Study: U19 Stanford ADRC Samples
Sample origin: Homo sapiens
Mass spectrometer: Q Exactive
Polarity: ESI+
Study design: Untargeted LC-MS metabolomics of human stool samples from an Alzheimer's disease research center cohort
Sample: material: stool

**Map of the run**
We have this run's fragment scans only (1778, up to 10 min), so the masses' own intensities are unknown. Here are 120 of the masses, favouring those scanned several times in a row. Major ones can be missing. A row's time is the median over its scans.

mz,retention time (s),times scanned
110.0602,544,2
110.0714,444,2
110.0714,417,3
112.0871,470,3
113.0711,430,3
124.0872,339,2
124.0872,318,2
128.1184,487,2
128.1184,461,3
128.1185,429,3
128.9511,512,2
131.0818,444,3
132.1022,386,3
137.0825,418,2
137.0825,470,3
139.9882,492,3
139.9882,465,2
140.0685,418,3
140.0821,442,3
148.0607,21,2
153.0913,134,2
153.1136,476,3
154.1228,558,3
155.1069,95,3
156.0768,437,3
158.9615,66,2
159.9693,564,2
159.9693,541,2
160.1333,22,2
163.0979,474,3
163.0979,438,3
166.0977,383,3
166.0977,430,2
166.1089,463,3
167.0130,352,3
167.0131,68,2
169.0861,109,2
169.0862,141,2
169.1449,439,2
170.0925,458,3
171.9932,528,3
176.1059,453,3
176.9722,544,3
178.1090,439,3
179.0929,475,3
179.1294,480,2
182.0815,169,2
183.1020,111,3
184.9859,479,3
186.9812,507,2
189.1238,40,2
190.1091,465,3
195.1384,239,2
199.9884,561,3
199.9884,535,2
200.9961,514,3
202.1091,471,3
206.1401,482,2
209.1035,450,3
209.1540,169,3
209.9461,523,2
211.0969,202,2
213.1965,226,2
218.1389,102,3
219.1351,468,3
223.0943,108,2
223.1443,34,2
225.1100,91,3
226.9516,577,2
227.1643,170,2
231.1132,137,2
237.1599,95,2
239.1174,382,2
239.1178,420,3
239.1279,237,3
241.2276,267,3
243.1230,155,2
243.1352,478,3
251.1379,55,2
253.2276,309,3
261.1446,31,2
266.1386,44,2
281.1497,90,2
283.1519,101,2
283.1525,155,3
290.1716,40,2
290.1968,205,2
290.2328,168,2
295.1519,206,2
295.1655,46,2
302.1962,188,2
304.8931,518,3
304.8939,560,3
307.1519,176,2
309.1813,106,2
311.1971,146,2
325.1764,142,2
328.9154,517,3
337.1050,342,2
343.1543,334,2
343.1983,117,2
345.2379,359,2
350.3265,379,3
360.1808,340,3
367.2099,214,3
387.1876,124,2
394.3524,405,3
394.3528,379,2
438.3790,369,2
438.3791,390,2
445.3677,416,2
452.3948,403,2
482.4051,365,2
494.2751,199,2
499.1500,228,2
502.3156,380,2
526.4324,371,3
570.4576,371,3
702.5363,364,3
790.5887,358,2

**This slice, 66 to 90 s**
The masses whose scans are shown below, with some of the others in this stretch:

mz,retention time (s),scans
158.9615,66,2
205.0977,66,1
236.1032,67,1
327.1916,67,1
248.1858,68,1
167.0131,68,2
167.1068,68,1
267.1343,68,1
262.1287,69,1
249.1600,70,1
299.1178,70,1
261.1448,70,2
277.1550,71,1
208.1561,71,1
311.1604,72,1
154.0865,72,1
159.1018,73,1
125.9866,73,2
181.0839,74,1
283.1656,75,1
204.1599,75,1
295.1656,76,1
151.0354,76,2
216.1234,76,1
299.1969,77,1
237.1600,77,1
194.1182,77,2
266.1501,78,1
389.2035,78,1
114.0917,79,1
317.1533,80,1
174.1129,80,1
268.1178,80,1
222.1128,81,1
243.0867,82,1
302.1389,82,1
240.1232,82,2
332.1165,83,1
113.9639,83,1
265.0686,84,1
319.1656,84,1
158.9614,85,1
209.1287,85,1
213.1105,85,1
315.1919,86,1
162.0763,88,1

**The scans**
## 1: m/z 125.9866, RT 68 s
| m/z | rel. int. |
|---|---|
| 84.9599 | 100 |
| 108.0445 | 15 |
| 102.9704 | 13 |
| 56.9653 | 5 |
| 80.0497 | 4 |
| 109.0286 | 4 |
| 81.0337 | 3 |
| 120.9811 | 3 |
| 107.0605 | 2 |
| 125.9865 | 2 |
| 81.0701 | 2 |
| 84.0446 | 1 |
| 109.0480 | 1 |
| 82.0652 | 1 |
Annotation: Reads as calcium adduct ion (CaC3H4NO2+). Estimated probability 0.65.

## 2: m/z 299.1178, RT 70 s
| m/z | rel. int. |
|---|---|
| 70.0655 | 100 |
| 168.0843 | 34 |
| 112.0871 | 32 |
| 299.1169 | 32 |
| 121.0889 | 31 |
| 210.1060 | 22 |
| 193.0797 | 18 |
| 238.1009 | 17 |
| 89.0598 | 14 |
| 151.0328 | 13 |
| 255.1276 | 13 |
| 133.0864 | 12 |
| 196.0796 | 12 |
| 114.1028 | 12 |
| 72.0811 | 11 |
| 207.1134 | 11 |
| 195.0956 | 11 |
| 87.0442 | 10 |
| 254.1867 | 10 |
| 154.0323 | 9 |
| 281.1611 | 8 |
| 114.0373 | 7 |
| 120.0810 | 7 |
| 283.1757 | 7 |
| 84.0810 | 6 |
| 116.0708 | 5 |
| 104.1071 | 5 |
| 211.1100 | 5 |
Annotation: Mass differences fit CO2 to 255.1276. Low-mass fragments fit 133.0864 C6H13O3+, 120.0810 C8H10N+, 116.0708 C5H10NO2+, 114.1028 C5H12N3+, 112.0871 C5H10N3+, 104.1071 C5H14NO+, 89.0598 C4H9O2+, 87.0442 C4H7O2+, 84.0810 C5H10N+, 72.0811 C4H10N+, 70.0655 C4H8N+. Formula candidates: C12H19N4O3S+ 0.35.

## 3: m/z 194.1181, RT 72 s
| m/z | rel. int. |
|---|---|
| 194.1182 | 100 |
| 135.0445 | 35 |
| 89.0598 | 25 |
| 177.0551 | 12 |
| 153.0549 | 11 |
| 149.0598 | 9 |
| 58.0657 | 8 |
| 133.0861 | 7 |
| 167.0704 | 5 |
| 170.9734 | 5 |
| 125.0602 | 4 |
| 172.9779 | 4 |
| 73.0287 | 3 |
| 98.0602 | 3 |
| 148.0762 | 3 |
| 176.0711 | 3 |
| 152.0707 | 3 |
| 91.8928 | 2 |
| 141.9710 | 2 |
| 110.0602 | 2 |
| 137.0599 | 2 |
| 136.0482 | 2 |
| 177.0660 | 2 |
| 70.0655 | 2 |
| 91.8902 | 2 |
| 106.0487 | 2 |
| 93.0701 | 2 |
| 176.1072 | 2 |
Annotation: The ion is C11H16NO2+. Estimated probability 0.93.
Peaks: 194.1182: C11H16NO2+ precursor | 176.1072: C11H14NO+ | 152.0707: C8H10NO2+ | 149.0598: C9H9O2+ | 148.0762: C9H10NO+ | 137.0599: C8H9O2+ | 135.0445: C8H7O2+ | 125.0602: C7H9O2+ | 110.0602: C6H8NO+ | 98.0602: C5H8NO+ | 93.0701: C7H9+ | 73.0287: C3H5O2+ | 70.0655: C4H8N+ | 58.0657: C3H8N+
Chance of each structure for C11H16NO2 [M]+: (4-carboxyphenyl)methyl-trimethylazanium, C[N+](C)(C)Cc1ccc(C(=O)O)cc1, p=0.10 | none of these, p=0.90

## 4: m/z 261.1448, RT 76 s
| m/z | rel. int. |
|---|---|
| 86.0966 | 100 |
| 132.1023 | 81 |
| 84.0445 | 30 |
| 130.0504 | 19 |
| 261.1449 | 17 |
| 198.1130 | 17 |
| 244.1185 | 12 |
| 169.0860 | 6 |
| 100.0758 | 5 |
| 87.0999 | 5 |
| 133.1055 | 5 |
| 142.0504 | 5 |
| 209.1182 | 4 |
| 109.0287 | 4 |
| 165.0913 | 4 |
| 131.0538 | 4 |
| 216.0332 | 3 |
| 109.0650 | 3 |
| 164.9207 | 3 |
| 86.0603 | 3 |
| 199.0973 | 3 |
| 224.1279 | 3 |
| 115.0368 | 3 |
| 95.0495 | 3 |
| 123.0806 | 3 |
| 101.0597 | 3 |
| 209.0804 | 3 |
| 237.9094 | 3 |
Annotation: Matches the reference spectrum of gamma-Glutamylleucine. Formula C11H20N2O5, ion [M+H]+, structure CC(C)CC(NC(=O)CCC(N)C(=O)O)C(=O)O. No standard was run, so an isomer is possible.
Peaks: 261.1449: C11H21N2O5+ precursor | 244.1185: C11H18NO5+ | 198.1130: C10H16NO3+ | 169.0860: C9H13O3+ | 142.0504: C6H8NO3+ | 132.1023: C6H14NO2+ | 130.0504: C5H8NO3+ | 86.0966: C5H12N+ | 86.0603: C4H8NO+ | 84.0445: C4H6NO+

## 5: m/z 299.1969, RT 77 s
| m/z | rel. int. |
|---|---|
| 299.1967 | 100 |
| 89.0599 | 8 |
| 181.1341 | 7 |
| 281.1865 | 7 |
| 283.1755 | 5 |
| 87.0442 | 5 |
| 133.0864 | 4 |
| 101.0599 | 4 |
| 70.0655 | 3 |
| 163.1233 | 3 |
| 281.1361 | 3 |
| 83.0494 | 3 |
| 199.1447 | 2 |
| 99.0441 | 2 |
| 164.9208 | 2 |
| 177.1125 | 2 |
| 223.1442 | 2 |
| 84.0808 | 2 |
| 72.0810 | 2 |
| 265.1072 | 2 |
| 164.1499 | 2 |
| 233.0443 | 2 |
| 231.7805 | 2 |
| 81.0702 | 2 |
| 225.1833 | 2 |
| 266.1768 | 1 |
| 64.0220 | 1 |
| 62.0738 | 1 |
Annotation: Ion formula probably C15H27N2O4+. Estimated probability 0.61.
Peaks: 299.1967: C15H27N2O4+ precursor | 281.1865: C15H25N2O3+ | 223.1442: C12H19N2O2+ | 199.1447: C10H19N2O2+ | 181.1341: C10H17N2O+ | 163.1233: C10H15N2+ | 101.0599: C5H9O2+ | 99.0441: C5H7O2+ | 87.0442: C4H7O2+ | 84.0808: C5H10N+ | 83.0494: C5H7O+ | 81.0702: C6H9+ | 72.0810: C4H10N+ | 70.0655: C4H8N+

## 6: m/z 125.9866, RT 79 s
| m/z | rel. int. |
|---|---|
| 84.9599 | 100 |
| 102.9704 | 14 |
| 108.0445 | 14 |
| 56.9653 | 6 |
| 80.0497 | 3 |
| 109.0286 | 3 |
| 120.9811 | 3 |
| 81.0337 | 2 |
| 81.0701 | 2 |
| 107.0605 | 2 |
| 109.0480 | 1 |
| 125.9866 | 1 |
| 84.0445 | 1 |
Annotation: Reads as calcium adduct ion (CaC3H4NO2+). Estimated probability 0.65.

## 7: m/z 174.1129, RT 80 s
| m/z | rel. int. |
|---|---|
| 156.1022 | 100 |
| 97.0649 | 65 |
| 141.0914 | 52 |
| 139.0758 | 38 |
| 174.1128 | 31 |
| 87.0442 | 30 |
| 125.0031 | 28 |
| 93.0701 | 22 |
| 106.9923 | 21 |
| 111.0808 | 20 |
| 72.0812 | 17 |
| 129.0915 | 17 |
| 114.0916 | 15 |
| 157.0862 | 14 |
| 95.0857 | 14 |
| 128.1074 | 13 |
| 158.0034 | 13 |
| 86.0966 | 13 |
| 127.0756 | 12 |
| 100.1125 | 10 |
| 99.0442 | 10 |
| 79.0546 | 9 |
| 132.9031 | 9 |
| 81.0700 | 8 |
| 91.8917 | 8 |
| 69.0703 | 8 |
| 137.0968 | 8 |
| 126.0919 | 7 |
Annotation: The ion is C8H16NO3+. Estimated probability 0.94.
Peaks: 174.1128: C8H16NO3+ precursor | 157.0862: C8H13O3+ | 156.1022: C8H14NO2+ | 139.0758: C8H11O2+ | 129.0915: C7H13O2+ | 128.1074: C7H14NO+ | 127.0756: C7H11O2+ | 126.0919: C7H12NO+ | 114.0916: C6H12NO+ | 111.0808: C7H11O+ | 100.1125: C6H14N+ | 99.0442: C5H7O2+ | 97.0649: C6H9O+ | 95.0857: C7H11+ | 93.0701: C7H9+ | 87.0442: C4H7O2+ | 86.0966: C5H12N+ | 81.0700: C6H9+ | 79.0546: C6H7+ | 72.0812: C4H10N+ | 69.0703: C5H9+

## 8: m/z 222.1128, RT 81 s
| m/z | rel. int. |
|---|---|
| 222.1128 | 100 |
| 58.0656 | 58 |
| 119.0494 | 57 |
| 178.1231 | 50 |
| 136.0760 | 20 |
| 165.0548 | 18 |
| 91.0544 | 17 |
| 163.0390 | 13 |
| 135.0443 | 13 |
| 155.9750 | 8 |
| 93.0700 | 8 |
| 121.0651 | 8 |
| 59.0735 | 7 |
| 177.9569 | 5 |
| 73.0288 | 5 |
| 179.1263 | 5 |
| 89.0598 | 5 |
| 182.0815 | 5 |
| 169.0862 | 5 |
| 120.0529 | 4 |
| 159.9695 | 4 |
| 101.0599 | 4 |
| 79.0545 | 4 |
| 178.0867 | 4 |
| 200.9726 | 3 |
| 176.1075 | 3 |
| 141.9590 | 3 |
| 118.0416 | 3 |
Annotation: The ion is C12H16NO3+. Estimated probability 1.00.
Peaks: 222.1128: C12H16NO3+ precursor | 182.0815: C9H12NO3+ | 178.1231: C11H16NO+ | 178.0867: C10H12NO2+ | 176.1075: C11H14NO+ | 169.0862: C9H13O3+ | 165.0548: C9H9O3+ | 163.0390: C9H7O3+ | 136.0760: C8H10NO+ | 135.0443: C8H7O2+ | 121.0651: C8H9O+ | 119.0494: C8H7O+ | 101.0599: C5H9O2+ | 93.0700: C7H9+ | 91.0544: C7H7+ | 79.0545: C6H7+ | 73.0288: C3H5O2+ | 58.0656: C3H8N+

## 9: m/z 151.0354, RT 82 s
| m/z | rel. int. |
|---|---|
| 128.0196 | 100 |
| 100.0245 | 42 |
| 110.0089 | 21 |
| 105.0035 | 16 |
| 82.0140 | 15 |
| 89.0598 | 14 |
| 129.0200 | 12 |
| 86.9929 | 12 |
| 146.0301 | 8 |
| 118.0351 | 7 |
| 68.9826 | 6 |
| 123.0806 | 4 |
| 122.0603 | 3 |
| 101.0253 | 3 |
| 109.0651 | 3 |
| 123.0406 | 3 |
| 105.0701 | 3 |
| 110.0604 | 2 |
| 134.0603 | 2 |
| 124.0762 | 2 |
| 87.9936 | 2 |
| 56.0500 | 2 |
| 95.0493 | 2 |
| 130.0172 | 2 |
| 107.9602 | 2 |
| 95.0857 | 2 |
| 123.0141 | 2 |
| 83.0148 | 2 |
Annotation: Reads as magnesium adduct ion (MgC5H7N2O2+). Estimated probability 0.79.

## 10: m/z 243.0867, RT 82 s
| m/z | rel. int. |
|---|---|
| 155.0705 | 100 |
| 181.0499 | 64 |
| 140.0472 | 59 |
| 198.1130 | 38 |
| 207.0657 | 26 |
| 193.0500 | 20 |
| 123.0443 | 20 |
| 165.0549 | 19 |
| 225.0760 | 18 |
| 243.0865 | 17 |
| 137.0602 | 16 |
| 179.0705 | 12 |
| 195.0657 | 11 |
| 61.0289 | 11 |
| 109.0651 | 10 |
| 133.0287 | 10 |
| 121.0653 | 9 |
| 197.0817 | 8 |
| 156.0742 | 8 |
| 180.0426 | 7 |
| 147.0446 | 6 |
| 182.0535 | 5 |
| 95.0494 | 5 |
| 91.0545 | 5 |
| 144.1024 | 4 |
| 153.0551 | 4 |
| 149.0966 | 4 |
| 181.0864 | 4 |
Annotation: Likely formula C11H14O6 ([M+H]+, ion C11H15O6+). Estimated probability 0.96. Likely class: Organooxygen compounds.
Peaks: 243.0865: C11H15O6+ precursor | 225.0760: C11H13O5+ | 207.0657: C11H11O4+ | 197.0817: C10H13O4+ | 195.0657: C10H11O4+ | 193.0500: C10H9O4+ | 181.0499: C9H9O4+ | 179.0705: C10H11O3+ | 165.0549: C9H9O3+ | 155.0705: C8H11O3+ | 153.0551: C8H9O3+ | 147.0446: C9H7O2+ | 140.0472: C7H8O3+• | 137.0602: C8H9O2+ | 133.0287: C8H5O2+ | 123.0443: C7H7O2+ | 121.0653: C8H9O+ | 109.0651: C7H9O+ | 95.0494: C6H7O+ | 91.0545: C7H7+ | 61.0289: C2H5O2+
Chance of each structure for C11H14O6 [M+H]+: 2,3-dihydroxy-1-(4-hydroxy-3,5-dimethoxyphenyl)propan-1-one, COc1cc(C(=O)C(O)CO)cc(OC)c1O, p=0.44 | none of these, p=0.56

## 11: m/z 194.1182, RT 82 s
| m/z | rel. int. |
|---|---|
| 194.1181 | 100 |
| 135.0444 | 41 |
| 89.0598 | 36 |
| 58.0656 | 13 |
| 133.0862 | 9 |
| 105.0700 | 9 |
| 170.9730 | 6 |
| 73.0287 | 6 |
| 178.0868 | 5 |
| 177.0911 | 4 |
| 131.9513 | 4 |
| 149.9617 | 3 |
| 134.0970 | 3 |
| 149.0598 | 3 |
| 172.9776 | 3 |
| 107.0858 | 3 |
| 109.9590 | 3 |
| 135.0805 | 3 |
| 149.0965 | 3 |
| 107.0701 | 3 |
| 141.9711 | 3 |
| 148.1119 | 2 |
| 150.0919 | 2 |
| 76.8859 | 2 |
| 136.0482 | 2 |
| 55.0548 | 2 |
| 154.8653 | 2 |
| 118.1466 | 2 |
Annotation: Ion formula probably C11H16NO2+. Estimated probability 0.66.
Peaks: 194.1181: C11H16NO2+ precursor | 178.0868: C10H12NO2+ | 177.0911: C11H13O2+ | 150.0919: C9H12NO+ | 149.0965: C10H13O+ | 149.0598: C9H9O2+ | 148.1119: C10H14N+ | 135.0805: C9H11O+ | 135.0444: C8H7O2+ | 134.0970: C9H12N+ | 107.0858: C8H11+ | 105.0700: C8H9+ | 73.0287: C3H5O2+ | 58.0656: C3H8N+ | 55.0548: C4H7+
Chance of each structure for C11H16NO2 [M]+: (3-carboxyphenyl)methyl-trimethylazanium, C[N+](C)(C)Cc1cccc(C(=O)O)c1, p=0.30 | (4-carboxyphenyl)methyl-trimethylazanium, C[N+](C)(C)Cc1ccc(C(=O)O)cc1, p=0.05 | none of these, p=0.65

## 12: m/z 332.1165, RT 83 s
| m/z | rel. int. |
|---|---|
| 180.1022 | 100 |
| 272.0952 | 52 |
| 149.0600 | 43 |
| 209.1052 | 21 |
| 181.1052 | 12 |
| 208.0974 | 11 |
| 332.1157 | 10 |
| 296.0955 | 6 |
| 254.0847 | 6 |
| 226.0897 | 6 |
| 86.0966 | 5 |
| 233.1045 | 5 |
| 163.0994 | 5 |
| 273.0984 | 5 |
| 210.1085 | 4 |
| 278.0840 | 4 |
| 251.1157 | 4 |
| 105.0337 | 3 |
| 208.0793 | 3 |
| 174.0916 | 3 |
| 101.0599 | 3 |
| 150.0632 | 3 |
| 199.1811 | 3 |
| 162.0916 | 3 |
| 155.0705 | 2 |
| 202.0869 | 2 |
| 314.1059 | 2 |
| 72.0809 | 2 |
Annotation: Mass differences fit C2H4O2 to 272.0952. Formula candidates: C14H22NO6S+ 0.88. The first would be C14H21NO6S as [M+H]+. Assuming C14H22NO6S+: fragments: 296.0955 C14H18NO4S+, 278.0840 C14H16NO3S+, 272.0952 C12H18NO4S+, 254.0847 C12H16NO3S+, 226.0897 C11H16NO2S+, 208.0974 C11H14NO3+, 180.1022 C10H14NO2+, 149.0600 C9H9O2+, 86.0966 C5H12N+.

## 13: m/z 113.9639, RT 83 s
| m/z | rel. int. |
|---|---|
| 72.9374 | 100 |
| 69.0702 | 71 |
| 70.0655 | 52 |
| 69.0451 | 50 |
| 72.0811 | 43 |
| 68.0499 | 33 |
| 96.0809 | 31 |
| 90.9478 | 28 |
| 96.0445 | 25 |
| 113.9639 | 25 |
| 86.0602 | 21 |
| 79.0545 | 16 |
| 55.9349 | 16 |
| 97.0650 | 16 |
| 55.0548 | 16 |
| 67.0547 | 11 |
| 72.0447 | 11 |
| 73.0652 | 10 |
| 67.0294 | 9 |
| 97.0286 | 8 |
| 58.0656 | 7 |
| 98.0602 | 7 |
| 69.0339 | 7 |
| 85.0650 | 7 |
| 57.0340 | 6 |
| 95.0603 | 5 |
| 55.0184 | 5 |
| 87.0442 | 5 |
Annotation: Reads as iron adduct ion (FeC2H4NO+). Estimated probability 0.97.

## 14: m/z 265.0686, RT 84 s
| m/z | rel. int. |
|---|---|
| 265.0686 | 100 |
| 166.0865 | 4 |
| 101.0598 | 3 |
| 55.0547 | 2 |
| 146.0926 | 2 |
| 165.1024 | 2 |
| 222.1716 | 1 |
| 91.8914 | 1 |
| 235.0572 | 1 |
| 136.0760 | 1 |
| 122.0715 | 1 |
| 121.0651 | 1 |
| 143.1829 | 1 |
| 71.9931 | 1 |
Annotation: Elutes with scan 10, and the two masses fit one molecule, C11H14O6, as [M+H]+ there and [M+Na]+ here. The ion is then C11H14NaO6+.

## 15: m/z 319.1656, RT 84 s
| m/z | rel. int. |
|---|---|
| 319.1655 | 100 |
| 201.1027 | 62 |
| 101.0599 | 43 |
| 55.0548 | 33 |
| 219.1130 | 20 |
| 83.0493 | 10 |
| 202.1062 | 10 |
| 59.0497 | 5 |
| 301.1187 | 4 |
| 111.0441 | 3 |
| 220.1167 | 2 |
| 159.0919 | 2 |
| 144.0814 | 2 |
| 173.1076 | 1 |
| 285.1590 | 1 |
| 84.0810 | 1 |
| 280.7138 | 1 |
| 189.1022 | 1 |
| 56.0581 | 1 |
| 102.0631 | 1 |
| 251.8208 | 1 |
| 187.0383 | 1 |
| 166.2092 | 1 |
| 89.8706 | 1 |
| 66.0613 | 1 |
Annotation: Ion formula probably C17H23N2O4+. Another ion of the same compound would help confirm this. Estimated probability 0.60.
Peaks: 319.1655: C17H23N2O4+ precursor | 219.1130: C12H15N2O2+ | 201.1027: C12H13N2O+ | 111.0441: C6H7O2+ | 101.0599: C5H9O2+ | 83.0493: C5H7O+ | 59.0497: C3H7O+ | 55.0548: C4H7+

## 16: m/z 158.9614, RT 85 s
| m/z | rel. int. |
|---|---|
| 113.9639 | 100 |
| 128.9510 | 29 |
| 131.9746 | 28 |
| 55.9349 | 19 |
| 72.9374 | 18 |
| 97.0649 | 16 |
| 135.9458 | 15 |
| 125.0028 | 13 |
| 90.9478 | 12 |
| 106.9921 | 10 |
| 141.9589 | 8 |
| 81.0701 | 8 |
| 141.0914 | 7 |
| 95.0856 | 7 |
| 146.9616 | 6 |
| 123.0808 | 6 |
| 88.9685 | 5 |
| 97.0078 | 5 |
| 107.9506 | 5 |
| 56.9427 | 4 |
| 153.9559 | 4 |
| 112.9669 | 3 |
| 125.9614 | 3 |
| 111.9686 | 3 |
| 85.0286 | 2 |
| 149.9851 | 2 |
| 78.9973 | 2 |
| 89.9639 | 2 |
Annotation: Reads as salt cluster ion. Estimated probability 0.80.

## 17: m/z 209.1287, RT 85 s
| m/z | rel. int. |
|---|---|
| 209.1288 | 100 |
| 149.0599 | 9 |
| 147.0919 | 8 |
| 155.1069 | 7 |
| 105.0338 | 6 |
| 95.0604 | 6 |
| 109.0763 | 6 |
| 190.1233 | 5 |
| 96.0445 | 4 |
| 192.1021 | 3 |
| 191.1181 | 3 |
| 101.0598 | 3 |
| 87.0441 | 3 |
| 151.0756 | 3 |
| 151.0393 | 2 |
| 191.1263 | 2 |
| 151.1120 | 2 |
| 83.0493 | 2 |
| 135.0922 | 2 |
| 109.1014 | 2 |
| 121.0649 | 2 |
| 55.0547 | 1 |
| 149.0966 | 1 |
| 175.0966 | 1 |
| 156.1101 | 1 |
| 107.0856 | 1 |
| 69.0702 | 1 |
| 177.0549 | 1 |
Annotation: Ion formula probably C11H17N2O2+. Estimated probability 0.85.
Peaks: 209.1288: C11H17N2O2+ precursor | 192.1021: C11H14NO2+ | 191.1181: C11H15N2O+ | 155.1069: C9H15O2+ | 151.1120: C10H15O+ | 151.0756: C9H11O2+ | 149.0599: C9H9O2+ | 147.0919: C9H11N2+ | 135.0922: C8H11N2+ | 121.0649: C8H9O+ | 109.1014: C8H13+ | 109.0763: C6H9N2+ | 107.0856: C8H11+ | 105.0338: C7H5O+ | 101.0598: C5H9O2+ | 96.0445: C5H6NO+ | 95.0604: C5H7N2+ | 87.0441: C4H7O2+ | 83.0493: C5H7O+ | 69.0702: C5H9+ | 55.0547: C4H7+

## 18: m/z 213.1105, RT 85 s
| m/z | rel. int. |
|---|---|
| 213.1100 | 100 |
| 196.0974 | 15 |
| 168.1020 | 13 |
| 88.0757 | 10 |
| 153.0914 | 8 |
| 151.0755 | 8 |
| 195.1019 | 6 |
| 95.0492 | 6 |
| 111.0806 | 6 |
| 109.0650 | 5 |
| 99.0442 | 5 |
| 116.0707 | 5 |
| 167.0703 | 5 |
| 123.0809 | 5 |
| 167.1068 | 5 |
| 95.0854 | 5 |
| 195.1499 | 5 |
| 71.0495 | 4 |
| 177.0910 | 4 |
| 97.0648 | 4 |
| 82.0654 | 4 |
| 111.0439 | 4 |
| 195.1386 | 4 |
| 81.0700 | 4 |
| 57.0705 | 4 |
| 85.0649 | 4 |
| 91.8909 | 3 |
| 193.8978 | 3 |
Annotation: Low-mass fragments fit 111.0806 C7H11O+, 111.0439 C6H7O2+, 109.0650 C7H9O+, 99.0442 C5H7O2+, 97.0648 C6H9O+, 95.0854 C7H11+, 95.0492 C6H7O+, 88.0757 C4H10NO+, 85.0649 C5H9O+, 82.0654 C5H8N+, 81.0700 C6H9+, 71.0495 C4H7O+, 57.0705 C4H9+.

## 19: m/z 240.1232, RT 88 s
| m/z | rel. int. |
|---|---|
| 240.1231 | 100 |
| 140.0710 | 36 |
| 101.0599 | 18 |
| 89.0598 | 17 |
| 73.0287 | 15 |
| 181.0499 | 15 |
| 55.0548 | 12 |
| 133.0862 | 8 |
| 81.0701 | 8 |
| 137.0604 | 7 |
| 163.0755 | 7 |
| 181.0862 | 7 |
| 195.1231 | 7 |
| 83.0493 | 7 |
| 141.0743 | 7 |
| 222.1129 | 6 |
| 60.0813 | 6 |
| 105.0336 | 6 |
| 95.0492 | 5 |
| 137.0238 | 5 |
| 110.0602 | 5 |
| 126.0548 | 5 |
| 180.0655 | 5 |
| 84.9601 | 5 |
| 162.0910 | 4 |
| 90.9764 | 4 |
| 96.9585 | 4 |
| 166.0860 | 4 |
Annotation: The ion is C12H18NO4+. Estimated probability 0.99.
Peaks: 240.1231: C12H18NO4+ precursor | 222.1129: C12H16NO3+ | 181.0862: C10H13O3+ | 181.0499: C9H9O4+ | 180.0655: C9H10NO3+ | 166.0860: C9H12NO2+ | 163.0755: C10H11O2+ | 162.0910: C10H12NO+ | 140.0710: C7H10NO2+ | 137.0604: C8H9O2+ | 137.0238: C7H5O3+ | 133.0862: C6H13O3+ | 126.0548: C6H8NO2+ | 110.0602: C6H8NO+ | 105.0336: C7H5O+ | 101.0599: C5H9O2+ | 95.0492: C6H7O+ | 89.0598: C4H9O2+ | 83.0493: C5H7O+ | 81.0701: C6H9+ | 73.0287: C3H5O2+ | 60.0813: C3H10N+ | 55.0548: C4H7+

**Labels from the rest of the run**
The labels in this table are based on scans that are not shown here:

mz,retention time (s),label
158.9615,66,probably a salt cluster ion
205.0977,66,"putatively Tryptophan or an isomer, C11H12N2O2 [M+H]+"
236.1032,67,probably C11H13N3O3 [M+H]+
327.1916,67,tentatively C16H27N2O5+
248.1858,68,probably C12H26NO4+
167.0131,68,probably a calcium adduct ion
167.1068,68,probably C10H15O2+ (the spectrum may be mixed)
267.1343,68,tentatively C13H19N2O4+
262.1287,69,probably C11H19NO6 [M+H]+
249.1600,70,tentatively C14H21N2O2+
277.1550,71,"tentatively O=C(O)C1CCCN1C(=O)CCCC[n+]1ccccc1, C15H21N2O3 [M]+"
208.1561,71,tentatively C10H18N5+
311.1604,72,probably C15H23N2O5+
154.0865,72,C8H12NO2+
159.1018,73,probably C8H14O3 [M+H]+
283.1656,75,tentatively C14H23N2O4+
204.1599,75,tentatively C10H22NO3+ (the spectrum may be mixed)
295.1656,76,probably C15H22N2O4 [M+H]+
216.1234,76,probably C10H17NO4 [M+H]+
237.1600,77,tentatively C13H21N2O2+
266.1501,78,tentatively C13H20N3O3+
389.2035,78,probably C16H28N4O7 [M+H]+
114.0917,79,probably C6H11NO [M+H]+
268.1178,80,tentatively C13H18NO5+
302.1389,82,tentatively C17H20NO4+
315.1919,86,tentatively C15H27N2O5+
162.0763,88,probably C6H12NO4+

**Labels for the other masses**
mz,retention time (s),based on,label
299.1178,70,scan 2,unknown
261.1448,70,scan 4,"putatively gamma-Glutamylleucine or an isomer, C11H20N2O5 [M+H]+"
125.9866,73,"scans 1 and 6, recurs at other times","probably a calcium adduct ion (perhaps background, or a peak's tail)"
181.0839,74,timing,probably [M+Na]+ of the molecule that gives 159.1018 (C8H14O3)
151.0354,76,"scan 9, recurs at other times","probably a magnesium adduct ion (perhaps background, or a peak's tail)"
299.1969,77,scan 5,tentatively C15H27N2O4+
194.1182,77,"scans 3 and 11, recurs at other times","C11H16NO2+ (perhaps background, or a peak's tail)"
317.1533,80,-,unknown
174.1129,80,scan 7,C8H16NO3+
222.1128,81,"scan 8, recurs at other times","C12H16NO3+ (perhaps background, or a peak's tail)"
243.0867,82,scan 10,probably C11H14O6 [M+H]+
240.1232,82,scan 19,C12H18NO4+
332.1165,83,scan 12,unknown
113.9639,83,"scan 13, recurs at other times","probably an iron adduct ion (perhaps background, or a peak's tail)"
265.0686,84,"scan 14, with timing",probably [M+Na]+ of the molecule that gives 243.0867 (C11H14O6)
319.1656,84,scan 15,tentatively C17H23N2O4+
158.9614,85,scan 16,probably a salt cluster ion
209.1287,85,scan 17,tentatively C11H17N2O2+
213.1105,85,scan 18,unknown

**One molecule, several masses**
- At 73 s, 2 masses probably come from one molecule, C8H14O3: 159.1018 [M+H]+ and 181.0839 [M+Na]+.
- At 82 s, 2 masses probably come from one molecule, C11H14O6: 243.0867 [M+H]+ and 265.0686 [M+Na]+.